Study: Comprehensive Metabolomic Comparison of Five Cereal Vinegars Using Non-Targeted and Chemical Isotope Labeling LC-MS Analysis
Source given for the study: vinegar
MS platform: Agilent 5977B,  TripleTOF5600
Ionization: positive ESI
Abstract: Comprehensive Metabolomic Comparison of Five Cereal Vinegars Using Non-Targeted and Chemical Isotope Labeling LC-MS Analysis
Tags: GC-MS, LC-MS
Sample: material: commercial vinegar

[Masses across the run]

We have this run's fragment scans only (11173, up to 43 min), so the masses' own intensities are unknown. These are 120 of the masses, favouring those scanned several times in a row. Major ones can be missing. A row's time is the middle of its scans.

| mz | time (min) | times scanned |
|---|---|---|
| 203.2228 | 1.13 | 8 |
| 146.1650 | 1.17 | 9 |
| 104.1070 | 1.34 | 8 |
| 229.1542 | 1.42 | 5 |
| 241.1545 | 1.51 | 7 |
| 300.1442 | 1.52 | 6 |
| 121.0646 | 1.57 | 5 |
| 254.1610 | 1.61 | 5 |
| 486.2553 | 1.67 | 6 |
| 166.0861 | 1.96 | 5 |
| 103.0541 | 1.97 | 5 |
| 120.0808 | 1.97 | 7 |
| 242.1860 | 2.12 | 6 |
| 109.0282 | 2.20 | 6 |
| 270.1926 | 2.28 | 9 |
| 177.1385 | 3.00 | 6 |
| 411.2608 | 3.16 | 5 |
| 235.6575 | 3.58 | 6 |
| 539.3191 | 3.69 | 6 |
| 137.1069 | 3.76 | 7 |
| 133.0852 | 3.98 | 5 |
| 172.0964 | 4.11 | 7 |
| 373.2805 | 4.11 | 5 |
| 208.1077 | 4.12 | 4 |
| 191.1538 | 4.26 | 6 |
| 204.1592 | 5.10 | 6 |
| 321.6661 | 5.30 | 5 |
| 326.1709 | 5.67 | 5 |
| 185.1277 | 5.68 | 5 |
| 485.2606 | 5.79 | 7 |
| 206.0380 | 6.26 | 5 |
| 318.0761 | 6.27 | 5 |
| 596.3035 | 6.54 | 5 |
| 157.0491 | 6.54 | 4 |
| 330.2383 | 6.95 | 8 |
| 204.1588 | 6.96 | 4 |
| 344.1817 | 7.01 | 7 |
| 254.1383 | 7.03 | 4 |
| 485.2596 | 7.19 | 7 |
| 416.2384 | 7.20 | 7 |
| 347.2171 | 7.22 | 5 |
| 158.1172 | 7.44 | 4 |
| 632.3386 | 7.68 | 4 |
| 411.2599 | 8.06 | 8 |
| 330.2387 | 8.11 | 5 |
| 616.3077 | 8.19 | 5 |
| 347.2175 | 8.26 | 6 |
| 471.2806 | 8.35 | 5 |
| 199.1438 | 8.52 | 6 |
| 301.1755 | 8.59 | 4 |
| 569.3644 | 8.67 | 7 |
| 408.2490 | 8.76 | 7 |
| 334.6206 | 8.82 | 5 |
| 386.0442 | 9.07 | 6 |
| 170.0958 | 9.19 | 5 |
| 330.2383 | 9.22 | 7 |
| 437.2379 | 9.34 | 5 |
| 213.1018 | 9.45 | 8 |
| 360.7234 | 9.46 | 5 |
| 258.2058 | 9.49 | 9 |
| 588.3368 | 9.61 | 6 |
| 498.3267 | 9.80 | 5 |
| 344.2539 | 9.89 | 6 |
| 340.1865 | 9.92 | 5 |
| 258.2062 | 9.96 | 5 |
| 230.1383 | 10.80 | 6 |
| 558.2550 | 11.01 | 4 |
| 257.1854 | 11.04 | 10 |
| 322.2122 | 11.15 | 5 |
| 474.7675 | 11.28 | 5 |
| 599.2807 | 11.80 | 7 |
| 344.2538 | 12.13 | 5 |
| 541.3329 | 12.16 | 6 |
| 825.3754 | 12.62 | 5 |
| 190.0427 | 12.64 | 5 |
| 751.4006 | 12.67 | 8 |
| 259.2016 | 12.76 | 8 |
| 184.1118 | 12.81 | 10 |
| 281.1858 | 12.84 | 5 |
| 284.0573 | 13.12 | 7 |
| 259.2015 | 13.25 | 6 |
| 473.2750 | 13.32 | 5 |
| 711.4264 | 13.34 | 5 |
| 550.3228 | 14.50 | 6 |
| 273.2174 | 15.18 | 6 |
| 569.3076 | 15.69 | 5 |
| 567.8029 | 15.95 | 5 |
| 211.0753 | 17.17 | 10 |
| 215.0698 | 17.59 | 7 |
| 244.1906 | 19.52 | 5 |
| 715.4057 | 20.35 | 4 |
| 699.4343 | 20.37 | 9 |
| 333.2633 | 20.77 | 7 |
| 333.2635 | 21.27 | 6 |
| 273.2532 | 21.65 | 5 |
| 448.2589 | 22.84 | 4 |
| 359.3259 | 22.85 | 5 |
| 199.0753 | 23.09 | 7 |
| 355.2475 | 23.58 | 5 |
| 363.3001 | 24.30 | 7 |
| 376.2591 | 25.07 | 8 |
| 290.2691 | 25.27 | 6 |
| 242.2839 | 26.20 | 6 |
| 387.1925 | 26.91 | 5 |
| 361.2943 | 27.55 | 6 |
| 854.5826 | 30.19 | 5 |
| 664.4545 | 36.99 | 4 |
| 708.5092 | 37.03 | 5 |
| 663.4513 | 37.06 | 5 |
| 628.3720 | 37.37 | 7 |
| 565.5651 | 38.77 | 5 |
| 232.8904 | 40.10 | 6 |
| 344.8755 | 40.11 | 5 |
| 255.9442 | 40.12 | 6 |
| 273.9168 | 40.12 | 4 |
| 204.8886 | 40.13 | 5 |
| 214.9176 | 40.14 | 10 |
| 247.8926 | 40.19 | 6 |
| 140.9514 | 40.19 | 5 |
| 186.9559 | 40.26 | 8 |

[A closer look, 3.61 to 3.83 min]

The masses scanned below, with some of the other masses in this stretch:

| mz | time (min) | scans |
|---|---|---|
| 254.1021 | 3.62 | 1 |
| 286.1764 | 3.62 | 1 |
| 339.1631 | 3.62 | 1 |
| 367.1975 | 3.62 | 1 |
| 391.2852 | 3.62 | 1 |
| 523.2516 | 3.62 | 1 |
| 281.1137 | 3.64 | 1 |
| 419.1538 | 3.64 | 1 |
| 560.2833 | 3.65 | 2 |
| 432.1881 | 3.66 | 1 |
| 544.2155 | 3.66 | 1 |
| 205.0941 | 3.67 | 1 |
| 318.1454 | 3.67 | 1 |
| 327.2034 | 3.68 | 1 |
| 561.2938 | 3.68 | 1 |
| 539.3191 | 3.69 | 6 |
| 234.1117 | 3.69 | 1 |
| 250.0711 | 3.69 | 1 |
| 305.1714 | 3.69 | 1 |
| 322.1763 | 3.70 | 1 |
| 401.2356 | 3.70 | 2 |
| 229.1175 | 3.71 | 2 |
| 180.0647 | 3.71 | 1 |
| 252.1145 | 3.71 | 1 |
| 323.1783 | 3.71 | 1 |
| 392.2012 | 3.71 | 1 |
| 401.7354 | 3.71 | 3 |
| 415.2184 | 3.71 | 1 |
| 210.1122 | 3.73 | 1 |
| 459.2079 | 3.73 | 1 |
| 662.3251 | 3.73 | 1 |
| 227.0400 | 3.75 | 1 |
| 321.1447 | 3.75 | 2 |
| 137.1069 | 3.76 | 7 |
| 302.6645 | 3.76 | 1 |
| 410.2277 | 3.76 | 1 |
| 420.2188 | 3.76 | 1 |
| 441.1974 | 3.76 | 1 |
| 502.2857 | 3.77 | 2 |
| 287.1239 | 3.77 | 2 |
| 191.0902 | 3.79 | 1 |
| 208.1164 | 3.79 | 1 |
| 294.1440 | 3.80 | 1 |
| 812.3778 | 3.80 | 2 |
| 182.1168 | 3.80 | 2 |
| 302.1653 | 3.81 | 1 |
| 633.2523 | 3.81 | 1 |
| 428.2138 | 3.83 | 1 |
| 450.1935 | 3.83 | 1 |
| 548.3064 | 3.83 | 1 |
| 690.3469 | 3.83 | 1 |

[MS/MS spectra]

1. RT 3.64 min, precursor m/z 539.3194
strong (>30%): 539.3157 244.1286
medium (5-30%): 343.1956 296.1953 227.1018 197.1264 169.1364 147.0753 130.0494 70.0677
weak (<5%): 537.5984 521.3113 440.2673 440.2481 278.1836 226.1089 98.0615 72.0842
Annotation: [M+H]+ of C25H42N6O7; a weak lead is CC(C)C(N)C(=O)N1CCCC1C(=O)NC(C(=O)N1CCCC1C(=O)NC(CCC(N)=O)C(=O)O)C(C)C or something close to it. Confidence 0.63.
Annotated peaks: 130.0494 C5H8NO3+; 197.1264 C8H15N5O+•; 227.1018 C10H15N2O4+; 244.1286 C10H18N3O4+; 440.2481 C20H34N5O6+; 539.3157 C25H43N6O7+ precursor

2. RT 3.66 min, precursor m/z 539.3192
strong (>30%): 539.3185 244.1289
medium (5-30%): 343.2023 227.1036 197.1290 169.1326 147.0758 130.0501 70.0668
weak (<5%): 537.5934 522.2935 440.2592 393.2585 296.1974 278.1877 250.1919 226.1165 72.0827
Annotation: [M+H]+ of C25H42N6O7; a weak lead is CC(C)C(N)C(=O)N1CCCC1C(=O)NC(C(=O)N1CCCC1C(=O)NC(CCC(N)=O)C(=O)O)C(C)C or something close to it. Confidence 0.63.
Annotated peaks: 130.0501 C5H8NO3+; 147.0758 C5H11N2O3+; 197.1290 C10H17N2O2+; 244.1289 C10H18N3O4+; 296.1974 C15H26N3O3+; 343.2023 C20H27N2O3+; 539.3185 C25H43N6O7+ precursor

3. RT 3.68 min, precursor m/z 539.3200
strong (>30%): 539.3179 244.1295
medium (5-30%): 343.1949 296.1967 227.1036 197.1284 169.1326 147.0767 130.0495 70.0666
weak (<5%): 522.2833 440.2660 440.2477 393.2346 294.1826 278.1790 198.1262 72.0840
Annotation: [M+H]+ of C25H42N6O7; a weak lead is CC(C)C(N)C(=O)N1CCCC1C(=O)NC(C(=O)N1CCCC1C(=O)NC(CCC(N)=O)C(=O)O)C(C)C or something close to it. Confidence 0.63. Class: Carboxylic acids and derivatives.
Annotated peaks: 130.0495 C5H8NO3+; 147.0767 C5H11N2O3+; 197.1284 C10H17N2O2+; 244.1295 C10H18N3O4+; 296.1967 C15H26N3O3+; 343.1949 C10H27N6O7+; 539.3179 C25H43N6O7+ precursor

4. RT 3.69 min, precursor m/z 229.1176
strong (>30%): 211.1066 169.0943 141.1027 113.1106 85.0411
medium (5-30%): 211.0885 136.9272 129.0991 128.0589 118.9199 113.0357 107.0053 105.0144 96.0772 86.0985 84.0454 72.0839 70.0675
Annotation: Best ion formula, uncertain: C10H17N2O4+. The call may need more than this one scan.

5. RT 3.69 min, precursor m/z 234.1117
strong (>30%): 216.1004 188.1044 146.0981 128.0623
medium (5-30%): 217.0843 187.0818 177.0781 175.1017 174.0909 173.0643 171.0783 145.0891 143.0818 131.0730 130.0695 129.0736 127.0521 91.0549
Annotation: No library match. No confident formula. Neutral losses: C2H4O2 to 174.0909. Low-mass fragments fit 91.0549 C7H7+.

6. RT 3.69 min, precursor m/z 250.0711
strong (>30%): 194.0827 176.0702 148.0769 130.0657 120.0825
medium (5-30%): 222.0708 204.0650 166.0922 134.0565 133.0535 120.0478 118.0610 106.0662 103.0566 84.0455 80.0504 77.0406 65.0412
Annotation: Ion C12H12NO5+, likely [M+H]+ of C12H11NO5; structure open. Confidence 0.80.
Annotated peaks: 80.0504 C5H6N+; 84.0455 C4H6NO+; 106.0662 C7H8N+; 130.0657 C9H8N+; 133.0535 C8H7NO+•; 148.0769 C9H10NO+; 176.0702 C10H10NO2+; 194.0827 C10H12NO3+; 204.0650 C11H10NO3+

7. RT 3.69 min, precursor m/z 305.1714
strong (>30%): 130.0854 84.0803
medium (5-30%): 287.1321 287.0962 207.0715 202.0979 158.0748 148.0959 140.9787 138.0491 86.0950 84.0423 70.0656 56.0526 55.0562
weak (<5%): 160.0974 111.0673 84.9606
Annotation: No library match. Formula candidates: C13H25N2O6+ 0.11. Low-mass fragments fit 148.0959 C6H14NO3+, 84.0803 C5H10N+, 70.0656 C4H8N+. Possible markers: 84.0803 (lysine or pipecolate immonium).

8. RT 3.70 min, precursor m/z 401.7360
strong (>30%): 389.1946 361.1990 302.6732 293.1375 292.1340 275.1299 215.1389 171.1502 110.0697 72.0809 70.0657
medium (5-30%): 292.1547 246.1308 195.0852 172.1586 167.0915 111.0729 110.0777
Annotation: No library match. No confident formula. Low-mass fragments fit 171.1502 C9H19N2O+, 72.0809 C4H10N+, 70.0657 C4H8N+. Possible markers: 70.0657 (proline immonium).

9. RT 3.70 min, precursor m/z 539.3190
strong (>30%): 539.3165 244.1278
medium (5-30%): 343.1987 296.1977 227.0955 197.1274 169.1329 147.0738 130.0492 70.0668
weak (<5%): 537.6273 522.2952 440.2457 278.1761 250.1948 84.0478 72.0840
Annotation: [M+H]+ of C25H42N6O7; a weak lead is CC(C)C(N)C(=O)N1CCCC1C(=O)NC(C(=O)N1CCCC1C(=O)NC(CCC(N)=O)C(=O)O)C(C)C or something close to it. Confidence 0.63. Class: Carboxylic acids and derivatives.
Annotated peaks: 130.0492 C5H8NO3+; 169.1329 C9H17N2O+; 296.1977 C15H26N3O3+; 343.1987 C15H27N4O5+; 539.3165 C25H43N6O7+ precursor

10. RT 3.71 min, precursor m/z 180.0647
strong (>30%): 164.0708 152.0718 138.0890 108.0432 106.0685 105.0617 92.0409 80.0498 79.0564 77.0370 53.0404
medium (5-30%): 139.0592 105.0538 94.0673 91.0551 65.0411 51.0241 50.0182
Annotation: Ion C9H10NO3+, likely [M+H]+ of C9H9NO3; structure open.

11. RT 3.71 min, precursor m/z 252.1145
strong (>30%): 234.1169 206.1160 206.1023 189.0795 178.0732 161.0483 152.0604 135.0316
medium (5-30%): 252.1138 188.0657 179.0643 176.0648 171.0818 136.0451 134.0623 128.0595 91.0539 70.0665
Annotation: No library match. No confident formula. Low-mass fragments fit 91.0539 C7H7+. Possible markers: 91.0539 (benzyl or tropylium).

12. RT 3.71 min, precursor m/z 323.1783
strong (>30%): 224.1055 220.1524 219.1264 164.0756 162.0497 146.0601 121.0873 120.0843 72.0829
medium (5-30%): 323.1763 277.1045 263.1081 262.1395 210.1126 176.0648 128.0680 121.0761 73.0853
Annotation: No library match. No confident formula. Low-mass fragments fit 121.0761 C7H9N2+.

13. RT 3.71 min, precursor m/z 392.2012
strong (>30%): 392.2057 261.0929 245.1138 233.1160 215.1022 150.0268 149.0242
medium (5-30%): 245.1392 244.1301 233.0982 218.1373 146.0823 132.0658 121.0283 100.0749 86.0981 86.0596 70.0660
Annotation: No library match. No confident formula. Low-mass fragments fit 132.0658 C5H10NO3+, 86.0596 C4H8NO+, 70.0660 C4H8N+. Possible markers: 70.0660 (proline immonium).

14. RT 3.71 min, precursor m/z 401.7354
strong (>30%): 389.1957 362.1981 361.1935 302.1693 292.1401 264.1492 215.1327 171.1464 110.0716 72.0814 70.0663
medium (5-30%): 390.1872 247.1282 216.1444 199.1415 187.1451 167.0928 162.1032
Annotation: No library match. No confident formula. Low-mass fragments fit 72.0814 C4H10N+, 70.0663 C4H8N+. Possible markers: 70.0663 (proline immonium).

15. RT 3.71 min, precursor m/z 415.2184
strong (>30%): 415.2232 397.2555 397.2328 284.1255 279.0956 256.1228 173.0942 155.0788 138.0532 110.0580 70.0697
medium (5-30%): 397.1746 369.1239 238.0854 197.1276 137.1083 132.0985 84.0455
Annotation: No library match. No confident formula. Low-mass fragments fit 137.1083 C8H13N2+, 84.0455 C4H6NO+. Possible markers: 84.0455 (glutamate or glutamine fragment).

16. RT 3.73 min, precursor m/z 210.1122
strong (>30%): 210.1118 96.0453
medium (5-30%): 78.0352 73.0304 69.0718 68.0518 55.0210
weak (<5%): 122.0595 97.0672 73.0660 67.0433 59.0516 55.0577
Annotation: Best ion formula, uncertain: C11H16NO3+. The call may need more than this one scan. Confidence 0.76.
Annotated peaks: 73.0660 C4H9O+; 96.0453 C5H6NO+; 210.1118 C11H16NO3+ precursor

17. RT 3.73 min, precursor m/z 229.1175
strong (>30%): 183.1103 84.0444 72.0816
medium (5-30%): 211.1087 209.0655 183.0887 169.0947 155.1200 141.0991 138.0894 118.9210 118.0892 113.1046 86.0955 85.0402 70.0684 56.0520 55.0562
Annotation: Best ion formula, uncertain: C10H17N2O4+. The call may need more than this one scan. Confidence 0.79.
Annotated peaks: 72.0816 C4H10N+; 84.0444 C4H6NO+; 85.0402 C3H5N2O+; 86.0955 C5H12N+; 183.0887 C9H13NO3+•; 211.1087 C10H15N2O3+
Ranked candidates for C10H16N2O4 [M+H]+: Pyroglutamylvaline, CC(C)C(NC(=O)C1CCC(=O)N1)C(=O)O 0.21; 3-(3,6-dioxo-5-propan-2-ylpiperazin-2-yl)propanoic acid, CC(C)C1NC(=O)C(CCC(=O)O)NC1=O 0.05; other 0.74

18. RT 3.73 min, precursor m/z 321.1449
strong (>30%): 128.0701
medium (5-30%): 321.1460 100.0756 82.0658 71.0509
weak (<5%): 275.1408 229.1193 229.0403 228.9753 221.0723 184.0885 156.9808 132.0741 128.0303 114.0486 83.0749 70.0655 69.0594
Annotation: Ion C16H21N2O5+, likely [M+H]+ of C16H20N2O5; structure open. Confidence 0.98. Class: Carboxylic acids and derivatives.
Annotated peaks: 82.0658 C5H8N+; 100.0756 C5H10NO+; 128.0701 C6H10NO2+; 321.1460 C16H21N2O5+ precursor
Ranked candidates for C16H20N2O5 [M+H]+: O=C(CN1CCCC1C(=O)O)NC(Cc1ccccc1)C(=O)O (in silico) 0.19; other 0.81

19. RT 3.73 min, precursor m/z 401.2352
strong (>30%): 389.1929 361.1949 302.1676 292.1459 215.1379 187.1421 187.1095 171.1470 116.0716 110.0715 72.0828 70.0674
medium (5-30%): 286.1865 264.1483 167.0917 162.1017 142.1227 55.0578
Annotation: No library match. No confident formula. Low-mass fragments fit 116.0716 C5H10NO2+.

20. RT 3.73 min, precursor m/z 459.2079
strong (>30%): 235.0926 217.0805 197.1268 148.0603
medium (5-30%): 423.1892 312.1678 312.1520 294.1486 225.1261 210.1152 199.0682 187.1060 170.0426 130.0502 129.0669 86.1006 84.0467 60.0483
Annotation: Ion C19H31N4O9+, likely [M+H]+ of C19H30N4O9; structure open. Confidence 0.95. Class: Polypeptides.
Annotated peaks: 129.0669 C5H9N2O2+; 130.0502 C5H8NO3+; 148.0603 C5H10NO4+; 210.1152 C14H14N2+•; 235.0926 C8H15N2O6+; 423.1892 C19H27N4O7+

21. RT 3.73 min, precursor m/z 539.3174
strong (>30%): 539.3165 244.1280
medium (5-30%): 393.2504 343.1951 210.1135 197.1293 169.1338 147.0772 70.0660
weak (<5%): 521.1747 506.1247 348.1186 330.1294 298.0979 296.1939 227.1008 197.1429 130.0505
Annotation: [M+H]+ of C25H42N6O7; a weak lead is CC(C)C(N)C(=O)N1CCCC1C(=O)NC(C(=O)N1CCCC1C(=O)NC(CCC(N)=O)C(=O)O)C(C)C or something close to it. Confidence 0.62. Class: Carboxylic acids and derivatives.
Annotated peaks: 70.0660 C4H8N+; 130.0505 C5H8NO3+; 147.0772 C5H11N2O3+; 169.1338 C9H17N2O+; 197.1293 C10H17N2O2+; 210.1135 C11H16NO3+; 296.1939 C10H26N5O5+; 343.1951 C10H27N6O7+; 393.2504 C20H33N4O4+; 539.3165 C25H43N6O7+ precursor

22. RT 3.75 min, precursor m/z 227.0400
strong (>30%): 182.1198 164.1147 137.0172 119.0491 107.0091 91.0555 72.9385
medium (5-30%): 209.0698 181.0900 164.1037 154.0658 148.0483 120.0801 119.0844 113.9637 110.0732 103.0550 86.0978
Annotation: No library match. No confident formula. Low-mass fragments fit 103.0550 C8H7+, 91.0555 C7H7+. Possible markers: 91.0555 (benzyl or tropylium).

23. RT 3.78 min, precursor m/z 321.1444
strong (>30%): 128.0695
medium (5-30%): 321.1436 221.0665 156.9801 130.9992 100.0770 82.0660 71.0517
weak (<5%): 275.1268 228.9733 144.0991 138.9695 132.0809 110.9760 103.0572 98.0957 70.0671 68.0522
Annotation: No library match. No confident formula. Low-mass fragments fit 100.0770 C5H10NO+, 82.0660 C5H8N+.

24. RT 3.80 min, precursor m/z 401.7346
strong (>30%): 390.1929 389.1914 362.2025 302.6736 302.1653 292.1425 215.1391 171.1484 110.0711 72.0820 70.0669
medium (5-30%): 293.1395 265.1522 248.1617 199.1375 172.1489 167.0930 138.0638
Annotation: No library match. No confident formula. Low-mass fragments fit 72.0820 C4H10N+.

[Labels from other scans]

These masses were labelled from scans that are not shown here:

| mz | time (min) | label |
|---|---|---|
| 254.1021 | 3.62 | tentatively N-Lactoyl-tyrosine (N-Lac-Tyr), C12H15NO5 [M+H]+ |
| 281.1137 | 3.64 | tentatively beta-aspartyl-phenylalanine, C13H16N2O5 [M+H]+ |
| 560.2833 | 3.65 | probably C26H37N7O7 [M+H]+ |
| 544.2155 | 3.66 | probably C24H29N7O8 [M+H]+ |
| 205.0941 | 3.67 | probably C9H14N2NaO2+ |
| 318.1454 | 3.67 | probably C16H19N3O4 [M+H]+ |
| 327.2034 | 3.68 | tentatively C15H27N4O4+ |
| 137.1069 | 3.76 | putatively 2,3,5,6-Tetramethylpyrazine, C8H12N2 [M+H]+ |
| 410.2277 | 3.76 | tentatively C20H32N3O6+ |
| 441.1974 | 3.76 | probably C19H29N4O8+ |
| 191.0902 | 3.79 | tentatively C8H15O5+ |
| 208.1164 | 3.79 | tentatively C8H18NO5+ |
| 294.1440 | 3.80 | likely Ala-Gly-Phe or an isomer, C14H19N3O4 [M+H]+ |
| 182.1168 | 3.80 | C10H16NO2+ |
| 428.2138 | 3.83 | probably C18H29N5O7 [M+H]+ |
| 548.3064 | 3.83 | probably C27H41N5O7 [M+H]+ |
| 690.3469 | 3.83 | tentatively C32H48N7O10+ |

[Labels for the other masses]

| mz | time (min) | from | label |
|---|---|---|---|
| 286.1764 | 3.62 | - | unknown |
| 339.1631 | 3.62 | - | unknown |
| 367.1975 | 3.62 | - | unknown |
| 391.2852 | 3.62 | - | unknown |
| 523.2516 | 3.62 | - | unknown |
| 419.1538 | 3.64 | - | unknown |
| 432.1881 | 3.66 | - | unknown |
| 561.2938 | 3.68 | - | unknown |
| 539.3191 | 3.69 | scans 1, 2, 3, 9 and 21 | tentatively CC(C)C(N)C(=O)N1CCCC1C(=O)NC(C(=O)N1CCCC1C(=O)NC(CCC(N)=O)C(=O)O)C(C)C or an isomer, C25H42N6O7 [M+H]+ |
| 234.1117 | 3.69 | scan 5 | unknown |
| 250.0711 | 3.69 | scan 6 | probably C12H11NO5 [M+H]+ |
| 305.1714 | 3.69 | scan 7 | unknown |
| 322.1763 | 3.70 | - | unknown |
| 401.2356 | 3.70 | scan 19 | unknown |
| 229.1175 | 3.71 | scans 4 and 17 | tentatively C10H17N2O4+ |
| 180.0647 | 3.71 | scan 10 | probably C9H9NO3 [M+H]+ |
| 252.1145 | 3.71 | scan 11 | unknown |
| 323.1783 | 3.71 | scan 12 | unknown |
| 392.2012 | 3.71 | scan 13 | unknown |
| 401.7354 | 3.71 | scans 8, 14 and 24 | unknown |
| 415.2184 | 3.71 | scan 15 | unknown |
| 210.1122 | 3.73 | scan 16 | tentatively C11H16NO3+ |
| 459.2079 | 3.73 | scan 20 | probably C19H30N4O9 [M+H]+ |
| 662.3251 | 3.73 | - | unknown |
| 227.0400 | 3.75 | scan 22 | unknown |
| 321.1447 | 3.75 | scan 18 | probably C16H20N2O5 [M+H]+ |
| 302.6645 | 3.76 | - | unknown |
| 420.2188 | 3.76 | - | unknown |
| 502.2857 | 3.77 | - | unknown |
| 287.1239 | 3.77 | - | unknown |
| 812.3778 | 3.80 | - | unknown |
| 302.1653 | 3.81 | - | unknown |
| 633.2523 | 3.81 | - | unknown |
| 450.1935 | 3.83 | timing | probably [M+Na]+ of the molecule that gives 428.2138 (C18H29N5O7) |

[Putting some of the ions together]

- At 3.83 min, 2 masses probably come from one molecule, C18H29N5O7: 428.2138 [M+H]+ and 450.1935 [M+Na]+.